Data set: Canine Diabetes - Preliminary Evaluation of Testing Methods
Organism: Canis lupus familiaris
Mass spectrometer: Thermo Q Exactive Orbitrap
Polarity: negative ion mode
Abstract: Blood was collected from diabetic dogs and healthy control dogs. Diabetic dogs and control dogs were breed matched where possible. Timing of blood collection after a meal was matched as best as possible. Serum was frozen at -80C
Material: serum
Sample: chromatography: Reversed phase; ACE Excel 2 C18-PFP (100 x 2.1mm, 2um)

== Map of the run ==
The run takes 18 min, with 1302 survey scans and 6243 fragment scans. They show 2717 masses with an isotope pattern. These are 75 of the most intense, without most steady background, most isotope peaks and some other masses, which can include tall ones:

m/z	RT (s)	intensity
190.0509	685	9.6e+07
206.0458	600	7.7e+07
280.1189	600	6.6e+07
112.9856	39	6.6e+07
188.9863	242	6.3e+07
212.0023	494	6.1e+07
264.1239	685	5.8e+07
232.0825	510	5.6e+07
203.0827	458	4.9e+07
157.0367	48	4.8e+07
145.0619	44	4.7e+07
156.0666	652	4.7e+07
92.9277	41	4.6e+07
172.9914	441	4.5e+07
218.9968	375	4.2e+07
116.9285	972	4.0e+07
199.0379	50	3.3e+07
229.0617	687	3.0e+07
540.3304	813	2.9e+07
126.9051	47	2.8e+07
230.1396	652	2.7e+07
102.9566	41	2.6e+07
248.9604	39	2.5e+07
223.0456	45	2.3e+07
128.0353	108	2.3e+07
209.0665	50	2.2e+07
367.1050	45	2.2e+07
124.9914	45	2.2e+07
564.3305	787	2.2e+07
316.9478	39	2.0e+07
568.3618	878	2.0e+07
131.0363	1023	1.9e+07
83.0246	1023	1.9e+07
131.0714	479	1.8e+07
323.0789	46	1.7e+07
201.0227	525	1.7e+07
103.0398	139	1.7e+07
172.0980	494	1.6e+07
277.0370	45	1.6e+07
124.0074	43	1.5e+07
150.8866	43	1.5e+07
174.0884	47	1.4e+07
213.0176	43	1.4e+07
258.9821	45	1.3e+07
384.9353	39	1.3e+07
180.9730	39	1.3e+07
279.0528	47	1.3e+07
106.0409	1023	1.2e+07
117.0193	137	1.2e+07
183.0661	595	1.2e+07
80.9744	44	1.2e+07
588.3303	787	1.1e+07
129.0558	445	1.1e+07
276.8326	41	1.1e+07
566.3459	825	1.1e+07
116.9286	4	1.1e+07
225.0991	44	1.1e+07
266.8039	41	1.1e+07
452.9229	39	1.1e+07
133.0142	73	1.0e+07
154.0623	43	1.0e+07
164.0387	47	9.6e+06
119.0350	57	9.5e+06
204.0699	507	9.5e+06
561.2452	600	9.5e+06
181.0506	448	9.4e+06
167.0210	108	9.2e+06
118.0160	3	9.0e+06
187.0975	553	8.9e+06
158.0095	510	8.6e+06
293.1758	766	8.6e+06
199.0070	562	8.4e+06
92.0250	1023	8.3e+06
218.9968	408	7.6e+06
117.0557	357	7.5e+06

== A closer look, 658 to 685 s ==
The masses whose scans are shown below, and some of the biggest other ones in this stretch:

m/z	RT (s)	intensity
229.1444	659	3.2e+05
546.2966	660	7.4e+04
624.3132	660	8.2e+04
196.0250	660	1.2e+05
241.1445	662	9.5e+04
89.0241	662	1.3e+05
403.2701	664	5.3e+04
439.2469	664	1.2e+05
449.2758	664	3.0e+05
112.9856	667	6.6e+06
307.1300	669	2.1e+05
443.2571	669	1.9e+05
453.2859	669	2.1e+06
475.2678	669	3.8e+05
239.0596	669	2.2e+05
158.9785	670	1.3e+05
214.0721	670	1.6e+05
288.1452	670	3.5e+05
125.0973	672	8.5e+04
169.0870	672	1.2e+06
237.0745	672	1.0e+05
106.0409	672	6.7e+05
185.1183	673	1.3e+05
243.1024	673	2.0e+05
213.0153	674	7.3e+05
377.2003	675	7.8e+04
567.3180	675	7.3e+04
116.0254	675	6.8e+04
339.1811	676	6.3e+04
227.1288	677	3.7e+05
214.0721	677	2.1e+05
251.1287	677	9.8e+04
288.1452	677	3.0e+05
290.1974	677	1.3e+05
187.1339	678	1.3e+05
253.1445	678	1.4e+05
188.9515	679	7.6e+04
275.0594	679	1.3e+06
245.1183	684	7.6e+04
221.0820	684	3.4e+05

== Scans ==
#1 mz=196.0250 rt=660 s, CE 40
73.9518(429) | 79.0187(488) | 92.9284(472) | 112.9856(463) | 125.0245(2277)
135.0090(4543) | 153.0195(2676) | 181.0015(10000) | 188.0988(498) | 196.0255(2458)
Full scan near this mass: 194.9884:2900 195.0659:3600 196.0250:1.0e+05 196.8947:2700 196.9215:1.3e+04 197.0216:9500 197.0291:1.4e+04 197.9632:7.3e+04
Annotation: C8H6NO5-; most likely C8H7NO5 as [M-H]-. No structure assigned.
Structure candidates for C8H7NO5 [M-H]-, most likely first: 57% 5-Nitrovanillin, COc1cc(C=O)cc([N+](=O)[O-])c1O; 43% not listed
Annotated peaks: m/z 79.0187 C5H3O-; m/z 125.0245 C6H5O3-; m/z 153.0195 C7H5O4-; m/z 196.0255 precursor

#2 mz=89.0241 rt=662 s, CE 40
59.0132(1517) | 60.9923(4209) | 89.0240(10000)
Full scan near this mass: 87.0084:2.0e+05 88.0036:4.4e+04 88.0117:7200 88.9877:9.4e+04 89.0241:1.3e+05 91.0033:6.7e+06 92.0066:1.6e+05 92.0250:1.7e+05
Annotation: C3H5O3-; most likely C3H6O3 as [M-H]-. No structure assigned. A better scan would help confirm this.
Structure candidates for C3H6O3 [M-H]-, most likely first: 14% 3-hydroxypropionic acid, O=C(O)CCO; 7% Lactic acid, CC(O)C(=O)O; 7% monoethyl carbonate, CCOC(=O)O; 6% oxetane-2,2-diol, OC1(O)CCO1; 5% Methoxyacetic acid, COCC(=O)O; 61% not listed
Annotated peaks: m/z 59.0132 C2H3O2-; m/z 60.9923 CHO3-; m/z 89.0240 precursor

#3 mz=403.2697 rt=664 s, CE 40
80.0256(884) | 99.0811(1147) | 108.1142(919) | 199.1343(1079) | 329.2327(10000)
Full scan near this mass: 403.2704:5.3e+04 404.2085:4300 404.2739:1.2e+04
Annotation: Composition C21H39O7-; not identified further. Class: Fatty Acyls.
Annotated peaks: m/z 99.0811 C6H11O-; m/z 199.1343 C11H19O3-; m/z 329.2327 C18H33O5-

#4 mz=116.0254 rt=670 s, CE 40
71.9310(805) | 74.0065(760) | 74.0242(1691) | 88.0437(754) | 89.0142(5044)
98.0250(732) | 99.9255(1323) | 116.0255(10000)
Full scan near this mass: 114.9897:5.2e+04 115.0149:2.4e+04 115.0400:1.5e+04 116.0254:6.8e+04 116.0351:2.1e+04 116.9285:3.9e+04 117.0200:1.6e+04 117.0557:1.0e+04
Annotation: Composition C6H2N3-; not identified further. A better scan would help confirm this.

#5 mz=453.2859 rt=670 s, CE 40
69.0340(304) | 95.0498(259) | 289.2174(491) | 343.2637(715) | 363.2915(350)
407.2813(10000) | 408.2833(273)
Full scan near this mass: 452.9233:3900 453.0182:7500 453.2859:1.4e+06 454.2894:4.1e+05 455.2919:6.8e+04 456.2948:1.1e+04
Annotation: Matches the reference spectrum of cholic acid. Formula C24H40O5, ion [M+HCOO]-, structure CC(CCC(=O)O)C1CCC2C3C(O)CC4CC(O)CCC4(C)C3CC(O)C12C. Regioisomers cannot be ruled out by MS2. (Steroids and steroid derivatives).
Annotated peaks: m/z 69.0340 C4H5O-; m/z 95.0498 C6H7O-; m/z 289.2174 C19H29O2-; m/z 343.2637 C23H35O2-; m/z 363.2915 C23H39O3-; m/z 407.2813 C24H39O5-

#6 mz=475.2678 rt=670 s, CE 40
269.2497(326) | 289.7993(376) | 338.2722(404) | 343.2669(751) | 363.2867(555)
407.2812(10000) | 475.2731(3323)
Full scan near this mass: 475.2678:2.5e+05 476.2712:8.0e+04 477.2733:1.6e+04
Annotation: Comes out with scan 5, and together they fit one molecule, C24H40O5, as [M+HCOO]- there and [M-H+HCOONa]- here. The ion is then C25H40NaO7-.
Annotated peaks: m/z 407.2812 C24H39O5-; m/z 475.2731 precursor

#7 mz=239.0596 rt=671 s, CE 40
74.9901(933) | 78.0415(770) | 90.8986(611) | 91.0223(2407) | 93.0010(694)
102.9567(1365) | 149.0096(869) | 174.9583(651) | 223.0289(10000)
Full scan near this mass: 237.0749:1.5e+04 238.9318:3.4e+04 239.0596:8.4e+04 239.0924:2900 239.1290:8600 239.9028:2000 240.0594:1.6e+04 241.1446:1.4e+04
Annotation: Tentative formulas, best first: C8H15O6S-, score 0.52. The first would be C8H16O6S as [M-H]-. Under C8H15O6S-: peaks explained: 223.0289 C7H11O6S-, 149.0096 C4H5O6-, 93.0010 C2H5O2S-, 91.0223 C3H7OS-, 74.9901 C2H3OS-.

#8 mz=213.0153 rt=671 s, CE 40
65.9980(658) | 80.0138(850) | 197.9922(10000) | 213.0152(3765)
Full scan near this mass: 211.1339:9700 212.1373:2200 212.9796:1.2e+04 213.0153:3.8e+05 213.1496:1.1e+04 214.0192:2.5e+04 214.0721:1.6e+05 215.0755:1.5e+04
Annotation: Best ion formula, uncertain: C7H5N2O6-.
Annotated peaks: m/z 65.9980 C3NO-; m/z 80.0138 C4H2NO-; m/z 213.0152 precursor

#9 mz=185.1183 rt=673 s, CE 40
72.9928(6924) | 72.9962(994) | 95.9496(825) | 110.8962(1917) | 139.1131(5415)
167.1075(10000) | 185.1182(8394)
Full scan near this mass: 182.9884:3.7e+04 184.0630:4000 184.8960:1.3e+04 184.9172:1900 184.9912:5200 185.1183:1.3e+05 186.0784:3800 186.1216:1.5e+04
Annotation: Composition C10H17O3-; not identified further.
Annotated peaks: m/z 72.9928 C2HO3-; m/z 139.1131 C9H15O-; m/z 167.1075 C10H15O2-; m/z 185.1182 precursor

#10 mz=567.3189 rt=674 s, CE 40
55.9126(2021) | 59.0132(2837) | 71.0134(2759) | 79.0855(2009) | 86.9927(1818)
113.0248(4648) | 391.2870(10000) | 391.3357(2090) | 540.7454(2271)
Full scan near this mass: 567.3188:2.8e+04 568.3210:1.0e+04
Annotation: Tentative formulas, best first: C31H43N4O6-, score 0.23. Losses from the precursor: C6H8O6 to 391.2870.

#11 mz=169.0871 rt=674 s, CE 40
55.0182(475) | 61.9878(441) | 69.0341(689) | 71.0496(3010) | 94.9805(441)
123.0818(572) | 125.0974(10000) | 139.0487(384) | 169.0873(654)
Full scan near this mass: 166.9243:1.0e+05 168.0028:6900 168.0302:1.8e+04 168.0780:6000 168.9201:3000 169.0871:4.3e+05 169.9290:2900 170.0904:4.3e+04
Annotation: Composition C9H13O3-; not identified further. This ion alone may not settle the call.
Annotated peaks: m/z 55.0182 C3H3O-; m/z 69.0341 C4H5O-; m/z 71.0496 C4H7O-; m/z 123.0818 C8H11O-; m/z 125.0974 C8H13O-; m/z 169.0873 precursor

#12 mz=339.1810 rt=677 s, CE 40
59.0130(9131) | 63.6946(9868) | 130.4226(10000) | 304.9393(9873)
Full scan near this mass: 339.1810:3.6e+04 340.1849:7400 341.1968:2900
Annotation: Best ion formula, uncertain: C18H27O6-. A better scan would help confirm this. Much of the strong signal is not assigned to this ion.

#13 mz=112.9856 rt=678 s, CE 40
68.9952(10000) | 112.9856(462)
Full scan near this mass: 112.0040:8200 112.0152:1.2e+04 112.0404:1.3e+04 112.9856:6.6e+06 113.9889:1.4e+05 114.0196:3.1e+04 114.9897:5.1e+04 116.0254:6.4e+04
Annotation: [M-H]- of C2HF3O2, probably Trifluoroacetic acid, O=C(O)C(F)(F)F. Class: Carboxylic acids and derivatives.
Structure candidates for C2HF3O2 [M-H]-, most likely first: 81% Trifluoroacetic acid, O=C(O)C(F)(F)F; 19% not listed
Annotated peaks: m/z 68.9952 CF3-; m/z 112.9856 precursor

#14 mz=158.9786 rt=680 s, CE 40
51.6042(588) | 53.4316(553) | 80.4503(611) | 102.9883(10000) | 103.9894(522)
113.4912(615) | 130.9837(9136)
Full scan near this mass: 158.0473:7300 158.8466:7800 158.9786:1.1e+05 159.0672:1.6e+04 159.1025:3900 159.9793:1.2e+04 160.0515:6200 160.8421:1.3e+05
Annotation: Probably not a sample metabolite as such: magnesium adduct ion, MgC3H3O6-. A better scan would help confirm this.

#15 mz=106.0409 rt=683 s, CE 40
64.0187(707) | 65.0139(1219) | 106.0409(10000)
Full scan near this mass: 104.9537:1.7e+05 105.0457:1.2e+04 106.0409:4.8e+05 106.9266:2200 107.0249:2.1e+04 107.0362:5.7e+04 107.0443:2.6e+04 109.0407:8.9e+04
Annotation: C5H4N3-; most likely C5H5N3 as [M-H]-. No structure assigned.
Structure candidates for C5H5N3 [M-H]-, most likely first: 6% 2-(1-aminoethylidene)propanedinitrile, CC(N)=C(C#N)C#N; 5% CC(CC#N)=NC#N (in silico); 89% not listed
Annotated peaks: m/z 64.0187 C4H2N-; m/z 65.0139 C3HN2-; m/z 106.0409 precursor

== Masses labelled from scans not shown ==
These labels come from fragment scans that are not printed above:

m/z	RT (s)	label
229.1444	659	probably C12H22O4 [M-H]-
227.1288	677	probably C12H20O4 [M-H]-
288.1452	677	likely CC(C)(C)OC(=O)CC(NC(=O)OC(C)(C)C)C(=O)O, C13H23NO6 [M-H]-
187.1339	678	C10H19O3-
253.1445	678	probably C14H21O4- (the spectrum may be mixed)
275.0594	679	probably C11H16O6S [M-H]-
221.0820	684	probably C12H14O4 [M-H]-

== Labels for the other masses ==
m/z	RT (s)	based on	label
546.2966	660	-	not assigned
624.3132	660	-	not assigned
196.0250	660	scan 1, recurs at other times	probably C8H7NO5 [M-H]- (perhaps background, or a peak's tail)
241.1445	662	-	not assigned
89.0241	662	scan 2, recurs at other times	probably C3H6O3 [M-H]- (perhaps background, or a peak's tail)
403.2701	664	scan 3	C21H39O7-, which with 449.2758 and 439.2469 fits [M-H]- of C21H40O7
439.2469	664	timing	probably [M+Cl]- of the molecule that gives 403.2701 (C21H40O7)
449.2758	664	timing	probably [M+HCOO]- of the molecule that gives 403.2701 (C21H40O7)
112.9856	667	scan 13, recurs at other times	likely Trifluoroacetic acid, C2HF3O2 [M-H]-, usually a lab contaminant (perhaps background, or a peak's tail)
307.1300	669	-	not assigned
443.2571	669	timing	probably [M+Cl]- of the molecule that gives 453.2859 (putatively cholic acid)
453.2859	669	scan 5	putatively cholic acid, C24H40O5 [M+HCOO]-
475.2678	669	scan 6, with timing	probably [M-H+HCOONa]- of the molecule that gives 453.2859 (putatively cholic acid)
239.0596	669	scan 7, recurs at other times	not assigned (perhaps background, or a peak's tail)
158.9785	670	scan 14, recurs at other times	probably a magnesium adduct ion (perhaps background, or a peak's tail)
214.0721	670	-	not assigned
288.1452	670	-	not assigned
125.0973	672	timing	probably an in-source fragment of the molecule that gives 169.0870 (C9H13O3-)
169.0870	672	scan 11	probably C9H13O3-
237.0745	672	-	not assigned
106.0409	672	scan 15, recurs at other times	probably C5H5N3 [M-H]- (perhaps background, or a peak's tail)
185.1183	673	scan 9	C10H17O3-
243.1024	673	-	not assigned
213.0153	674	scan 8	tentatively C7H5N2O6-
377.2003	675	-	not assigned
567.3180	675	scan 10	not assigned
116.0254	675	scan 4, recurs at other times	probably C6H2N3- (perhaps background, or a peak's tail)
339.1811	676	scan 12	tentatively C18H27O6- (the spectrum may be mixed)
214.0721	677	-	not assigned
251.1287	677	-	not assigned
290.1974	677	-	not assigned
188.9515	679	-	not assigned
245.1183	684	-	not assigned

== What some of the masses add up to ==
- At 664 s, 3 masses probably come from one molecule, C21H40O7: 403.2701 [M-H]-, 449.2758 [M+HCOO]- and 439.2469 [M+Cl]-.
- At 669 s, 3 masses probably come from one molecule, putatively cholic acid (C24H40O5): 453.2859 [M+HCOO]-, 443.2571 [M+Cl]- and 475.2678 [M-H+HCOONa]-.